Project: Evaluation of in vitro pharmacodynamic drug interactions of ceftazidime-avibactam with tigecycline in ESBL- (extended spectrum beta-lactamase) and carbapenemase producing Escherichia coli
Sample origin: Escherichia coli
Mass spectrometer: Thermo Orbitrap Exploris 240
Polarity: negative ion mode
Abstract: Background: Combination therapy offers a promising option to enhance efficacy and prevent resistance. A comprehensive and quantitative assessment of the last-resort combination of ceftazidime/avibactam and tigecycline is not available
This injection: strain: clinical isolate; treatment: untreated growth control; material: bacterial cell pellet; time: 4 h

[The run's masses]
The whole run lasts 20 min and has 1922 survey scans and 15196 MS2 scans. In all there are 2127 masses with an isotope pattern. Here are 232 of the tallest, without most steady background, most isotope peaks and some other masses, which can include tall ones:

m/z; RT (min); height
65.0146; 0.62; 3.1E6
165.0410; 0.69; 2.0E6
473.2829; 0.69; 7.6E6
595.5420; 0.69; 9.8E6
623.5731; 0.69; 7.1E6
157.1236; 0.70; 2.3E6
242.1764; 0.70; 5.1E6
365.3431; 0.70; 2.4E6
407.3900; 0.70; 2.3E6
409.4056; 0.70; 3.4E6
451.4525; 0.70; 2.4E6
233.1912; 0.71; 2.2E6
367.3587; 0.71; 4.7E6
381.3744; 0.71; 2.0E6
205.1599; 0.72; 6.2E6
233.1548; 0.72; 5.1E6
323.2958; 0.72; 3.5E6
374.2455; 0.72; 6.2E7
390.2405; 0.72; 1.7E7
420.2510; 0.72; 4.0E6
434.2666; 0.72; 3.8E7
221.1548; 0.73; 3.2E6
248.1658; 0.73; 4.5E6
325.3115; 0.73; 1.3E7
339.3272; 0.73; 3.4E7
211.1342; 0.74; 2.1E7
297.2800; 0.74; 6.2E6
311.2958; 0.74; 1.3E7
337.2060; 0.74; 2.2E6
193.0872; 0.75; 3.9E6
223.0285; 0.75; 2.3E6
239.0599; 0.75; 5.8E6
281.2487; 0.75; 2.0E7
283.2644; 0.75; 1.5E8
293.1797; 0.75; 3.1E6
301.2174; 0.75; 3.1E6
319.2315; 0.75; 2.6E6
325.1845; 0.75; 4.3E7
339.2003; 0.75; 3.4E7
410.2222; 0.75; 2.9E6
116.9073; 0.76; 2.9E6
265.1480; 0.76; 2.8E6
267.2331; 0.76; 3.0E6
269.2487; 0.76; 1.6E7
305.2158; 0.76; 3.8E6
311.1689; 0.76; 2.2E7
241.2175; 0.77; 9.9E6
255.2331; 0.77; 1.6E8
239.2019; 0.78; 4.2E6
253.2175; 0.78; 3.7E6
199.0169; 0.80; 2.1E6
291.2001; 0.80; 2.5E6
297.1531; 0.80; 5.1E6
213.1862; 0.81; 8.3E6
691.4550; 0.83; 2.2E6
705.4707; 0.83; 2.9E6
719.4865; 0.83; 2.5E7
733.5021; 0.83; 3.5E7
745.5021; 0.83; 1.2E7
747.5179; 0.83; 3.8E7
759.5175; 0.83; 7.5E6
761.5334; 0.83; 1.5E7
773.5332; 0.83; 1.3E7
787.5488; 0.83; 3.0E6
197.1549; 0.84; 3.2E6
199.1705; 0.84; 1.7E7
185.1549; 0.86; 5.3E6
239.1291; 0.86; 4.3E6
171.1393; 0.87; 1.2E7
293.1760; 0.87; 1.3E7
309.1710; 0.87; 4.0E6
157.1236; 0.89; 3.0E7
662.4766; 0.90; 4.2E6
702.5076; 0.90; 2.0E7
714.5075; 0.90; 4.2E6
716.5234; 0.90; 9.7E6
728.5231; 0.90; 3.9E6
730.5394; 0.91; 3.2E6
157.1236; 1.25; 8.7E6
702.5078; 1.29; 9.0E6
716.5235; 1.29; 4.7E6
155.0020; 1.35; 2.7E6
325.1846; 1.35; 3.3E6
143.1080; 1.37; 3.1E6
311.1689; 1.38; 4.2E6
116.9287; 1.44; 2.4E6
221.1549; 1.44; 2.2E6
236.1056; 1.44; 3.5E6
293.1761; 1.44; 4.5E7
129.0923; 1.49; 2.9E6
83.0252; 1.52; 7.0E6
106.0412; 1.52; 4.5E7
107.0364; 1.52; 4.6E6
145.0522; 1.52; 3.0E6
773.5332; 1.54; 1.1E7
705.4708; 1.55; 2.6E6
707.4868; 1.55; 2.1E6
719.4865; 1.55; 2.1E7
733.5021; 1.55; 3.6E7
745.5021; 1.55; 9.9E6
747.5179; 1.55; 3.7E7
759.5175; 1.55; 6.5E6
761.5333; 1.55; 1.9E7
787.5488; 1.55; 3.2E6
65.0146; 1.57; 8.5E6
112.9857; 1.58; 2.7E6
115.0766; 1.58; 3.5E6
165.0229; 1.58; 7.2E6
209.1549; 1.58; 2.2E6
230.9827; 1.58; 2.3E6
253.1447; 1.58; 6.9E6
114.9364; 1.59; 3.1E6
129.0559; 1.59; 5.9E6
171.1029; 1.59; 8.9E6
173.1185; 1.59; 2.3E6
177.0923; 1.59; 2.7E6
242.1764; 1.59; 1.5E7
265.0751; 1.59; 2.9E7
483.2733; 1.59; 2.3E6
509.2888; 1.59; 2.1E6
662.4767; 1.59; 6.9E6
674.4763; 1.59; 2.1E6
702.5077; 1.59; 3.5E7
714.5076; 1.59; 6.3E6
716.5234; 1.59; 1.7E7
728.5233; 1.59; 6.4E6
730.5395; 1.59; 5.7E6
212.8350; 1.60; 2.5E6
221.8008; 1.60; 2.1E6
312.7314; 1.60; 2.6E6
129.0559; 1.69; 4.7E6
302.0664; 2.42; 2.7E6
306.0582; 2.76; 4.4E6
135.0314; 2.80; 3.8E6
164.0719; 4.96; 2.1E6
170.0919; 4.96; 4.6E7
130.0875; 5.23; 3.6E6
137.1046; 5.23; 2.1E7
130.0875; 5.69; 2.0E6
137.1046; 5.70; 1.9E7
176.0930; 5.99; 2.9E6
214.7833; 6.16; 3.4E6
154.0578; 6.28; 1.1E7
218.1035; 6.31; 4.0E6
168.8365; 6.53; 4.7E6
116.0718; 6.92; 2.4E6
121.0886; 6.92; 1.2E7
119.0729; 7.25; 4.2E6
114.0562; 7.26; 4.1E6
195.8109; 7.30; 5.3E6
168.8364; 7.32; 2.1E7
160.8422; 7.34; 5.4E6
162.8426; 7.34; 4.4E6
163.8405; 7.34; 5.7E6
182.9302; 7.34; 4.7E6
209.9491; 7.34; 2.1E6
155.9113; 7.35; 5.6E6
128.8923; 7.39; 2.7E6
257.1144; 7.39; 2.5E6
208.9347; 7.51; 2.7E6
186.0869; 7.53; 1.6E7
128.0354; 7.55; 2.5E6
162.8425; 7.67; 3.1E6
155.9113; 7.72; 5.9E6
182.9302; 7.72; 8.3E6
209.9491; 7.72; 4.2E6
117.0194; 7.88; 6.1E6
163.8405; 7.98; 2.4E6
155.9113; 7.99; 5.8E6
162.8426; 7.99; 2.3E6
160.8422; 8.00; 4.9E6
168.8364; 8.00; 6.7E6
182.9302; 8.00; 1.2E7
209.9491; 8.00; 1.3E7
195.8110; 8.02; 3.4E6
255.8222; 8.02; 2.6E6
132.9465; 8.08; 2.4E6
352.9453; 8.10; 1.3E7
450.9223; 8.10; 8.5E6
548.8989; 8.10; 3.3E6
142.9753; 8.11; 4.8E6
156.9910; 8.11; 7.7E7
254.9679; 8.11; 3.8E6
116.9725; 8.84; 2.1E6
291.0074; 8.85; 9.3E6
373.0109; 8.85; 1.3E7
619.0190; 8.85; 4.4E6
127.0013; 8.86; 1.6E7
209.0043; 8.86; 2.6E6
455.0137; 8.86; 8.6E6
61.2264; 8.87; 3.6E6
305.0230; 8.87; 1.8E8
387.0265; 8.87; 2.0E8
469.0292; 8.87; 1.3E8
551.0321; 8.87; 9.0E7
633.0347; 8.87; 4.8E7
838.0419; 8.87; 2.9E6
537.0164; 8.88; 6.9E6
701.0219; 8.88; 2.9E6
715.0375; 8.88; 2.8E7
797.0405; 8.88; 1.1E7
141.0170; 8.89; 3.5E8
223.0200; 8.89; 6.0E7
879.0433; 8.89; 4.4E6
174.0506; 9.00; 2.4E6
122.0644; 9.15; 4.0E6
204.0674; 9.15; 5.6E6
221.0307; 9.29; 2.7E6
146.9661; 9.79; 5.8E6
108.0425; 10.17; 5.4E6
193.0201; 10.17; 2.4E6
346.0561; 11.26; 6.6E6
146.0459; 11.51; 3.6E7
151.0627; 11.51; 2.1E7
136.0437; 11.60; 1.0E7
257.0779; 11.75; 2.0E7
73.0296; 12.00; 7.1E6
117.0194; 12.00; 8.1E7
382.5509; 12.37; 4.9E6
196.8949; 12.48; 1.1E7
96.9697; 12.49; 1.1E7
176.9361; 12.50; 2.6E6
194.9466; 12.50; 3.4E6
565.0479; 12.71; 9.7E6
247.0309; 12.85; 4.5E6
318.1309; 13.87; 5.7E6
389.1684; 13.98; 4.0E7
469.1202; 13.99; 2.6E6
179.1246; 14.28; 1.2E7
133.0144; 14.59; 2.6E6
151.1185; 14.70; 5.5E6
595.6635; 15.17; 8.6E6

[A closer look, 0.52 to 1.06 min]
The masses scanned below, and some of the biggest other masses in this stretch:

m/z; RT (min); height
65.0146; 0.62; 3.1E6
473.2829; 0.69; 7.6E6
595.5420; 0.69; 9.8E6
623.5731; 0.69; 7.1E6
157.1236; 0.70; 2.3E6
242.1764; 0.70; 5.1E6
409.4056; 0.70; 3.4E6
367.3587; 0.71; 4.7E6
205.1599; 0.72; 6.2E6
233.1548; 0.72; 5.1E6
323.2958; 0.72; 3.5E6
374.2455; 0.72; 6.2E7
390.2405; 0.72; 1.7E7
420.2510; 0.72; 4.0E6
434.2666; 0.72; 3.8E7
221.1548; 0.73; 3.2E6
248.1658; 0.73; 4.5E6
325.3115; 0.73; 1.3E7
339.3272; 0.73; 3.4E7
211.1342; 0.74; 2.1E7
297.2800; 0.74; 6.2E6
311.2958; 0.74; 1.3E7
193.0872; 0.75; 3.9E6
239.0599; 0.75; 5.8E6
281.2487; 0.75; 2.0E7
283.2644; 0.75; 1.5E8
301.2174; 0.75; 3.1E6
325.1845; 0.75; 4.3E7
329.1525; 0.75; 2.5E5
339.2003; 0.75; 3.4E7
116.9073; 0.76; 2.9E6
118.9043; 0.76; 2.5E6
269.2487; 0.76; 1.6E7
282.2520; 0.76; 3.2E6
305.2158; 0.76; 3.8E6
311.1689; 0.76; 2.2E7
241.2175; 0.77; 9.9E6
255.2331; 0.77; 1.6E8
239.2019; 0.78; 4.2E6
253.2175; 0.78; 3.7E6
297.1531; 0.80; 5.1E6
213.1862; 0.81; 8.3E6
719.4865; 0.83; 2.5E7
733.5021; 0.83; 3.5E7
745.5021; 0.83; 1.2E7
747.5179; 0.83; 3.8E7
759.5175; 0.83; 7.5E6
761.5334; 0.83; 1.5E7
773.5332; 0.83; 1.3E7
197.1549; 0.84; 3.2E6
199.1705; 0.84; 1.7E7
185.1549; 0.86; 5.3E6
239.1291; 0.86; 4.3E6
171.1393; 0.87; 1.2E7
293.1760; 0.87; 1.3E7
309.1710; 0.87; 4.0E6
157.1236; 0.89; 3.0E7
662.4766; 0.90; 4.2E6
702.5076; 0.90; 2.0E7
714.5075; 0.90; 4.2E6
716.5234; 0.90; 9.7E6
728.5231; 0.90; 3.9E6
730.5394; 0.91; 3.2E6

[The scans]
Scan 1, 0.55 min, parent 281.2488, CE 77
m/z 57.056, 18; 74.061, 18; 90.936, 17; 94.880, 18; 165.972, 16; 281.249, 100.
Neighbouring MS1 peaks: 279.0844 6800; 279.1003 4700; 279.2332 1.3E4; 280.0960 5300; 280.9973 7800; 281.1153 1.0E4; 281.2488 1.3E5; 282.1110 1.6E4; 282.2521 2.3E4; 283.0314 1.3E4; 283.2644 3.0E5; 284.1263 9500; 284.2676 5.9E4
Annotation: The ion is C18H33O2-.

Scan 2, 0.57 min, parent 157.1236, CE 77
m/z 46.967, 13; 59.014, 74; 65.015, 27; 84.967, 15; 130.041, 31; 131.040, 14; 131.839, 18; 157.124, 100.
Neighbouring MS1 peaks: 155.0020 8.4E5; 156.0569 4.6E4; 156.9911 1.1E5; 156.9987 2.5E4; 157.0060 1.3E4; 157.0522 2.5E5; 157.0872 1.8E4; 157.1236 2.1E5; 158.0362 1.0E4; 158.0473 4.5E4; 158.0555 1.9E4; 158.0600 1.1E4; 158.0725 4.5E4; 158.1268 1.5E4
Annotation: Likely formula C9H18O2 ([M-H]-, ion C9H17O2-). The spectrum may be mixed.

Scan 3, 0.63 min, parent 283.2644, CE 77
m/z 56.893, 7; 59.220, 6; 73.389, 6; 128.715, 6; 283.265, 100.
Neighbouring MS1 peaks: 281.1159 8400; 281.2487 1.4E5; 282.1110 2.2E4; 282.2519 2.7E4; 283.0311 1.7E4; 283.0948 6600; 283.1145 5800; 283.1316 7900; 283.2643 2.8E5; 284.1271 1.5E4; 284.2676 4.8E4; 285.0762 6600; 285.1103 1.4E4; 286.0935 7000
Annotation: The ion is C18H35O2-. A better scan would help confirm this.

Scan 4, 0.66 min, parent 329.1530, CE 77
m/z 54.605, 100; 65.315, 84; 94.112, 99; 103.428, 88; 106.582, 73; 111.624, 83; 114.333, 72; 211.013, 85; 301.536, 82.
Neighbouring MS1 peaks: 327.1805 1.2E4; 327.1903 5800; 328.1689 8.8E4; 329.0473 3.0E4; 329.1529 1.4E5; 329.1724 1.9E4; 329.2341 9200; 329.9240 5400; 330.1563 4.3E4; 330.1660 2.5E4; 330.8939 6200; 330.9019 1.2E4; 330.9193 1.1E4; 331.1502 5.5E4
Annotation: Best ion formula, uncertain: C17H26ClO4-. A better scan would help confirm this. Some main peaks are unassigned, so the spectrum may be mixed.

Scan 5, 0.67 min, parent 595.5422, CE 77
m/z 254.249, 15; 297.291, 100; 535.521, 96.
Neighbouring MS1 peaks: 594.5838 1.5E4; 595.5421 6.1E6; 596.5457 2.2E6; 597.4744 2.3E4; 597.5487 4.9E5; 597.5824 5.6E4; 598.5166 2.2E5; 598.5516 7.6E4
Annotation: The ion is C36H71N2O4-. Estimated probability 1.00. Class: Fatty Acyls.

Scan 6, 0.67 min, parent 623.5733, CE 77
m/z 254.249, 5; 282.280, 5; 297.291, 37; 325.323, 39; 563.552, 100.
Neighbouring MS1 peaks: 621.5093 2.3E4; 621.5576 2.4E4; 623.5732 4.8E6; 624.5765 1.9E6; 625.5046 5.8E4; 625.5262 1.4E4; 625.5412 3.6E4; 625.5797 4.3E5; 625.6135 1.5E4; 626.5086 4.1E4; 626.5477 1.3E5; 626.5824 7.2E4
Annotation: The ion is C38H75N2O4-. Estimated probability 0.99.

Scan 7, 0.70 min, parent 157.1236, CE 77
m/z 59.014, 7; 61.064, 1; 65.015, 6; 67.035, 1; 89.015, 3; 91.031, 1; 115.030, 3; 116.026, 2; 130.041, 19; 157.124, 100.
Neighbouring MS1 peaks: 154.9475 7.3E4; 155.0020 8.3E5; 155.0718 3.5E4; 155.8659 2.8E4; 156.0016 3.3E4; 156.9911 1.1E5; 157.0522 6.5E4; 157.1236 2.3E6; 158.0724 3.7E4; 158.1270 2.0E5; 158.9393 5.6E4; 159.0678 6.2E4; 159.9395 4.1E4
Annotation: Likely formula C9H18O2 ([M-H]-, ion C9H17O2-).

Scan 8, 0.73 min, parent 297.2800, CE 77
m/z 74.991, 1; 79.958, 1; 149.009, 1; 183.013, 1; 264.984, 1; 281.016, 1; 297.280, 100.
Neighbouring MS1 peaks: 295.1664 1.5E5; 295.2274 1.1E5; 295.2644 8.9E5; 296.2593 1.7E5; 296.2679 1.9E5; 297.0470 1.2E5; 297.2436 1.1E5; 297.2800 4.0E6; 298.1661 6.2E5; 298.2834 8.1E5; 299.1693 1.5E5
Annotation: The ion is C19H37O2-.

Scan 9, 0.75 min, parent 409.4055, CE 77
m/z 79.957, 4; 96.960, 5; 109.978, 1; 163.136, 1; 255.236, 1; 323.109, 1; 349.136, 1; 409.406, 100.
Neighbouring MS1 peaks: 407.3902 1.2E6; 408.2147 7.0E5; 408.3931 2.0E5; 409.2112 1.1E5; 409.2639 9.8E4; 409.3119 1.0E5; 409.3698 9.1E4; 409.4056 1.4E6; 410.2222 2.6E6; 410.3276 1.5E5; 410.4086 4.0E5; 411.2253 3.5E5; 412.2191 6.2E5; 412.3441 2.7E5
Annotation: Best ion formula, uncertain: C27H53O2-.

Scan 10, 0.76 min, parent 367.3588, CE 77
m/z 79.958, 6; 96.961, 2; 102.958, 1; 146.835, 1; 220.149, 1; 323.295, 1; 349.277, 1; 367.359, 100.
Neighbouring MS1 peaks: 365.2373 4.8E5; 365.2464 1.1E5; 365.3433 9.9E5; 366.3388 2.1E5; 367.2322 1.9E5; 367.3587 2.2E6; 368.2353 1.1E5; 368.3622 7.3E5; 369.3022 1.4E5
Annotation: Best ion formula, uncertain: C24H47O2-. A better scan would help confirm this.

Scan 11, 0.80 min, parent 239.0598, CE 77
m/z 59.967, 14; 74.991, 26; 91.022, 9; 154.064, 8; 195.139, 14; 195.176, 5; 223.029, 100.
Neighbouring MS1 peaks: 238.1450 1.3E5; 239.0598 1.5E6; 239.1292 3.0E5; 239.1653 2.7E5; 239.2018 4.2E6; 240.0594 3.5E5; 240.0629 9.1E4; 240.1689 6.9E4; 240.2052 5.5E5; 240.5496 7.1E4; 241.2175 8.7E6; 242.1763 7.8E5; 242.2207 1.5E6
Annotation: Formula candidates: C8H15O6S- 0.91. The first would be C8H16O6S as [M-H]-. If C8H15O6S-: fragments: 223.029 C7H11O6S-, 91.022 C3H7OS-, 74.991 C2H3OS-. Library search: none. The spectrum may be mixed.

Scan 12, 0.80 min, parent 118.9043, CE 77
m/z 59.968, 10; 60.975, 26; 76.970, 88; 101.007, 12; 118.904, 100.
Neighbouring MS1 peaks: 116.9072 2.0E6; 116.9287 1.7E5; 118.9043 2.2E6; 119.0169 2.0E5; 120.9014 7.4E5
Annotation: Likely inorganic or metal-containing ion. Estimated probability 0.80.

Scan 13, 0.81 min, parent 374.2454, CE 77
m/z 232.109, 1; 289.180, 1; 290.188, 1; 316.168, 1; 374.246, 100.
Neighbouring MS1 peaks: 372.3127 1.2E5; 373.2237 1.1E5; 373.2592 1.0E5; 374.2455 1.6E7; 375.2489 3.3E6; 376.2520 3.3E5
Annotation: Assigned ions: 290.188 C16H24N3O2-, 232.109 C12H14N3O2-. Tentatively CC(C)(C)C(=O)Nc1cc(NC(=O)C(C)(C)C)cc(NC(=O)C(C)(C)C)c1 (C21H33N3O3, [M-H]-). Estimated probability 0.55.
Candidates for C21H33N3O3 [M-H]-, with the chance of each: CC(C)(C)C(=O)Nc1cc(NC(=O)C(C)(C)C)cc(NC(=O)C(C)(C)C)c1, p=0.55; other, p=0.45

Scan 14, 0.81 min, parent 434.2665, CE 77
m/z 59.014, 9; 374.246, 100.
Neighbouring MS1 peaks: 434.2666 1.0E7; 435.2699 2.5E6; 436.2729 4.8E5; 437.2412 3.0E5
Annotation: Elutes with scan 13, and together they fit one molecule, C21H33N3O3, as [M-H]- there and [M+CH3COO]- here. So this ion is probably C23H36N3O5-.

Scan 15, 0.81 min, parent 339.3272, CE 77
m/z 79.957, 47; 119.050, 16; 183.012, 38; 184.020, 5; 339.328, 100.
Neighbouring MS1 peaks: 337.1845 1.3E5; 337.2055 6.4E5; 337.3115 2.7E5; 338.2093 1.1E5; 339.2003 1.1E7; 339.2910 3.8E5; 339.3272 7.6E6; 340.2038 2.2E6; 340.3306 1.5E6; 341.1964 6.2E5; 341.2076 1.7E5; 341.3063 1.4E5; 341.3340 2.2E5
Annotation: Best ion formula, uncertain: C22H43O2-. The spectrum may be mixed.

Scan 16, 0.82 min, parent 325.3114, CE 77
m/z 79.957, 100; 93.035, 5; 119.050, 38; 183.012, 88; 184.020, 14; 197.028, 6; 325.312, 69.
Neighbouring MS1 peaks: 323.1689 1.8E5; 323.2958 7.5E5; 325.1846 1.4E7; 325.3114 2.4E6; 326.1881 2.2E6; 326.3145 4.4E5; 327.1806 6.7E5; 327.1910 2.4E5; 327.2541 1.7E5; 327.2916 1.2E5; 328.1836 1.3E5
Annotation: Best ion formula, uncertain: C21H41O2-. The spectrum may be mixed.

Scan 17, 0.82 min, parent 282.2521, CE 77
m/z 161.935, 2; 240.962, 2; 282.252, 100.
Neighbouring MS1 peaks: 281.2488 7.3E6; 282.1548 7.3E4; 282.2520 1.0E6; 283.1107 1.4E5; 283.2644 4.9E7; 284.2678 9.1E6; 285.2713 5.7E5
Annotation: The ion is C18H33O2-. The selected precursor is its M+1 isotope peak.

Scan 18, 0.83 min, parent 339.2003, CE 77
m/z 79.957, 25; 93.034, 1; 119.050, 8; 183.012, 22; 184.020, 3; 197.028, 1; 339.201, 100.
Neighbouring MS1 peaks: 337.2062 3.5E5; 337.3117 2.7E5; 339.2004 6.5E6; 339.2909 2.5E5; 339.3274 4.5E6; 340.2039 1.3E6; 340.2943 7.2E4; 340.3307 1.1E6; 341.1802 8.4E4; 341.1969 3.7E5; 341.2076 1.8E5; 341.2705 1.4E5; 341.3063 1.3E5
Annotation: Likely calcium adduct ion: CaC13H35N2O3S-. Estimated probability 0.50.

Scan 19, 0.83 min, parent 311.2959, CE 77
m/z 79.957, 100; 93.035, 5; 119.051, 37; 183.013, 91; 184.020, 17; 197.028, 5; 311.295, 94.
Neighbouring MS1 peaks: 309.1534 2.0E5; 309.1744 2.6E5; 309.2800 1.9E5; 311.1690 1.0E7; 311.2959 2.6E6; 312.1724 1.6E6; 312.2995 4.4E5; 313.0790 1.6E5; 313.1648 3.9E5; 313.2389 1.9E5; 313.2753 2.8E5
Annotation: Likely formula C20H40O2 ([M-H]-, ion C20H39O2-). The spectrum may be mixed.

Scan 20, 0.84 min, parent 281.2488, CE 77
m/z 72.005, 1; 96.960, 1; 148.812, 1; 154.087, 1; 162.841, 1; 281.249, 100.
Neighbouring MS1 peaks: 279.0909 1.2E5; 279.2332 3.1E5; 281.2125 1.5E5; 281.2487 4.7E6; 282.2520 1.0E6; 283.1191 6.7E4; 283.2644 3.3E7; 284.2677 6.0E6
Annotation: The ion is C18H33O2-. Possibly formed in the source.

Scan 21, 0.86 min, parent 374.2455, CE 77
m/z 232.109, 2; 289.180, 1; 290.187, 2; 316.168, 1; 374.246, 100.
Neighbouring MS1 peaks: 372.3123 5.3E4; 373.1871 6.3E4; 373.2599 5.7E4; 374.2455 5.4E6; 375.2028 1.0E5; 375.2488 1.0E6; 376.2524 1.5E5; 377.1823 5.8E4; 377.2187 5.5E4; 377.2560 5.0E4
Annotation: Tentatively CC(C)(C)C(=O)Nc1cc(NC(=O)C(C)(C)C)cc(NC(=O)C(C)(C)C)c1 (C21H33N3O3, [M-H]-). Estimated probability 0.55.
Candidates for C21H33N3O3 [M-H]-, with the chance of each: CC(C)(C)C(=O)Nc1cc(NC(=O)C(C)(C)C)cc(NC(=O)C(C)(C)C)c1, p=0.55; other, p=0.45

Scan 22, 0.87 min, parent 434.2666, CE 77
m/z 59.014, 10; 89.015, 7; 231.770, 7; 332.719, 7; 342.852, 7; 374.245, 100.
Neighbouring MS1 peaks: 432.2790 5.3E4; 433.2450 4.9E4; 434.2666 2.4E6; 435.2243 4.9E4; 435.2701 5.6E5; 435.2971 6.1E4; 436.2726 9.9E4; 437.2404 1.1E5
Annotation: Elutes with scan 13, and the two masses fit one molecule, C21H33N3O3, as [M-H]- there and [M+CH3COO]- here. So this ion is probably C23H36N3O5-.

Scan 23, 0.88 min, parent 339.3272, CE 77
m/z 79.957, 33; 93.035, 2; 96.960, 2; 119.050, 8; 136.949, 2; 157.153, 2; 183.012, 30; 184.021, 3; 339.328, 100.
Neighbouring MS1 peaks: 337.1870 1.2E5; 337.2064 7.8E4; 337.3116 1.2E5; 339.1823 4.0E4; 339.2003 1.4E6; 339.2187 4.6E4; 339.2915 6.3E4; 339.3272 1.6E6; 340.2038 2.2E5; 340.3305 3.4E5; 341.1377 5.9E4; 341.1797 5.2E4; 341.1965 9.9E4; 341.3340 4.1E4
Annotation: Best ion formula, uncertain: C22H43O2-.

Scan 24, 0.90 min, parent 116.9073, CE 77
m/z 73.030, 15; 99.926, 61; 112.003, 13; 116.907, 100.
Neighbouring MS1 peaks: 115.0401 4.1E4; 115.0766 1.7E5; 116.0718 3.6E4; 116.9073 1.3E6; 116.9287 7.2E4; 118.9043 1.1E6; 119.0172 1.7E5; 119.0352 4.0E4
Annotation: Best ion formula, uncertain: CCl3-.

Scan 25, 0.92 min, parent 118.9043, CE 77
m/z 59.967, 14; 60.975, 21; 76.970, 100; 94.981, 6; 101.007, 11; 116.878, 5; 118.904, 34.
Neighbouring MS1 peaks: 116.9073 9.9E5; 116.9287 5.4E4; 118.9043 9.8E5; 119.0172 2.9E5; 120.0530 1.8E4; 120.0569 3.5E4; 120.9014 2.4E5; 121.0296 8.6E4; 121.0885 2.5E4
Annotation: Likely inorganic or metal-containing ion. Estimated probability 0.80.

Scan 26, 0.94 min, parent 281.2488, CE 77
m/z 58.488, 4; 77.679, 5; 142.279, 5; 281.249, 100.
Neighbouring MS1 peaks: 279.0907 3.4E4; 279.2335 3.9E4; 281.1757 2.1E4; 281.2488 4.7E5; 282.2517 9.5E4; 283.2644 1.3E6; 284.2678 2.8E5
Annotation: The ion is C18H33O2-. A better scan would help confirm this.

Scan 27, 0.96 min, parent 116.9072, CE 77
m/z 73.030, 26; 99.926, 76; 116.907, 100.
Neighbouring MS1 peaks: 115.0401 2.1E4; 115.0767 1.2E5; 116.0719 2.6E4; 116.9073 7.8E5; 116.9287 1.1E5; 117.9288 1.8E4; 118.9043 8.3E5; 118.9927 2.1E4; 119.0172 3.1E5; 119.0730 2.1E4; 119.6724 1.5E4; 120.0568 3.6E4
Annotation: The ion is CCl3-.

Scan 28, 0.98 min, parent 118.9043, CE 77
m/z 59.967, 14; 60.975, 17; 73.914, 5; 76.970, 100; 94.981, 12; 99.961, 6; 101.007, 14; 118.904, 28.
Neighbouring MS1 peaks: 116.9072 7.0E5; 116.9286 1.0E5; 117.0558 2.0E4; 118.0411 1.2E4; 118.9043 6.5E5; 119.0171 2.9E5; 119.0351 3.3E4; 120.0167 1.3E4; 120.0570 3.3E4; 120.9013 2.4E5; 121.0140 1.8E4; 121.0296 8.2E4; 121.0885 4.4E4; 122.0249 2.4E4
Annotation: Likely inorganic or metal-containing ion. Estimated probability 0.80.

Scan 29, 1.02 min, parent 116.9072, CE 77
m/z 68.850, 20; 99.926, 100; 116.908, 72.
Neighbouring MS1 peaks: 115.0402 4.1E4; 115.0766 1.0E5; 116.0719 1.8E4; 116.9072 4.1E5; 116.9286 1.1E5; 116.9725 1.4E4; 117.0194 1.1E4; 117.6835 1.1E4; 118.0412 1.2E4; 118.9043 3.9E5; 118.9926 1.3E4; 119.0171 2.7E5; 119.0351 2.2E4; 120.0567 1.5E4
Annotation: The ion is CCl3-. A better scan would help confirm this.

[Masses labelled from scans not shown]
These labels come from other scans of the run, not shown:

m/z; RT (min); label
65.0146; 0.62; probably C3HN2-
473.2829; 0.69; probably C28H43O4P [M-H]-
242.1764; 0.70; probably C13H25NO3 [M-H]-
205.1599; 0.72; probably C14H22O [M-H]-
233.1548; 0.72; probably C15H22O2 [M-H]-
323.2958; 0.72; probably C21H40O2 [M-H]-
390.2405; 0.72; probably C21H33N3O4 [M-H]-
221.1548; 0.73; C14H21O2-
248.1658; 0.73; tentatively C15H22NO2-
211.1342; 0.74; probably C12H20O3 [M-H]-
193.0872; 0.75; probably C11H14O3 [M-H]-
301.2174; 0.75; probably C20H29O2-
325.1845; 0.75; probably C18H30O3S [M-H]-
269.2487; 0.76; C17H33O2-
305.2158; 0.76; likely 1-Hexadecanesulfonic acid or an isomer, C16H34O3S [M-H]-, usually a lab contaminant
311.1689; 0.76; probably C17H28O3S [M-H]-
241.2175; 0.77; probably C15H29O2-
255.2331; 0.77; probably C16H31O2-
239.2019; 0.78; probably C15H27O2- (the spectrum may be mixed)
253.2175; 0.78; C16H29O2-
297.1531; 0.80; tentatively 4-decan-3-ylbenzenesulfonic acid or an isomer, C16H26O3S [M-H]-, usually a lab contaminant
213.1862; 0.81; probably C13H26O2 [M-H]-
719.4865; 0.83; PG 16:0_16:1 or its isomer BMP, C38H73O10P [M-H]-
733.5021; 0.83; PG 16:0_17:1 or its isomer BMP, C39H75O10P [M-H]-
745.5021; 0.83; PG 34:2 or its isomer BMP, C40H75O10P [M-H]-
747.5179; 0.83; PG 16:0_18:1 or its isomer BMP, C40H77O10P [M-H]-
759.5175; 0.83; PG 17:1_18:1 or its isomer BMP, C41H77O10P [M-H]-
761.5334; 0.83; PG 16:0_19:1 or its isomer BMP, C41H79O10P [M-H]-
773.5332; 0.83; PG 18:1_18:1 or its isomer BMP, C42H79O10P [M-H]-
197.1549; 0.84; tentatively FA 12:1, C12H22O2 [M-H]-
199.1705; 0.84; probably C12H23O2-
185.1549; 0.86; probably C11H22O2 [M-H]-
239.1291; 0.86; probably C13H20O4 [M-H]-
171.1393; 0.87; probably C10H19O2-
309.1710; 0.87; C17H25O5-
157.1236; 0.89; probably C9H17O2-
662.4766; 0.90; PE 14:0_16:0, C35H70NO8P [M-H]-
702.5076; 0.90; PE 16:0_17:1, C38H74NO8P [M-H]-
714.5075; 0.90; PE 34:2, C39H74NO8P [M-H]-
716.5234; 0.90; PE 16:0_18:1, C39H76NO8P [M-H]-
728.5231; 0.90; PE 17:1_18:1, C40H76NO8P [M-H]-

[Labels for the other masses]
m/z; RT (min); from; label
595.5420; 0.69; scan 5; C36H71N2O4-
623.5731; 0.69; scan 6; C38H75N2O4-
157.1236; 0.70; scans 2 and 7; probably C9H18O2 [M-H]- (the spectrum may be mixed)
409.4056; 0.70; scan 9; tentatively C27H53O2-
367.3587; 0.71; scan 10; tentatively C24H47O2-
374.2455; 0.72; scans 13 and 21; tentatively CC(C)(C)C(=O)Nc1cc(NC(=O)C(C)(C)C)cc(NC(=O)C(C)(C)C)c1, C21H33N3O3 [M-H]-, usually a lab contaminant
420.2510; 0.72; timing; probably [M+HCOO]- of the molecule that gives 374.2455 (C21H33N3O3), usually a lab contaminant
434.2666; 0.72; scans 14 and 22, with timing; probably [M+CH3COO]- of the molecule that gives 374.2455 (C21H33N3O3), usually a lab contaminant
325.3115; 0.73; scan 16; tentatively C21H41O2- (the spectrum may be mixed)
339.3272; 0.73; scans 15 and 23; tentatively C22H43O2- (the spectrum may be mixed)
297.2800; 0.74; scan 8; probably C19H37O2-
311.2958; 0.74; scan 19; probably C20H40O2 [M-H]- (the spectrum may be mixed)
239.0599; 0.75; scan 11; unknown
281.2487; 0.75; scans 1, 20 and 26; probably C18H33O2-
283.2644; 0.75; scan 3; probably C18H35O2-
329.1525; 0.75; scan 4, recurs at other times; tentatively C17H26ClO4- (the spectrum may be mixed) (perhaps background, or a peak's tail)
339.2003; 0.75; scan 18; probably a calcium adduct ion
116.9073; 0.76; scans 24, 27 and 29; tentatively CCl3-
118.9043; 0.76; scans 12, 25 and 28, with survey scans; probably an isotope peak of 116.9073
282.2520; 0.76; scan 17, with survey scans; probably an isotope peak of 281.2487
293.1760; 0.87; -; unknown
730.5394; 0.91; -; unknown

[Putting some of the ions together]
- At 0.72 min, 3 masses probably come from one molecule, tentatively CC(C)(C)C(=O)Nc1cc(NC(=O)C(C)(C)C)cc(NC(=O)C(C)(C)C)c1 (C21H33N3O3), usually a lab contaminant: 374.2455 [M-H]-, 420.2510 [M+HCOO]- and 434.2666 [M+CH3COO]-.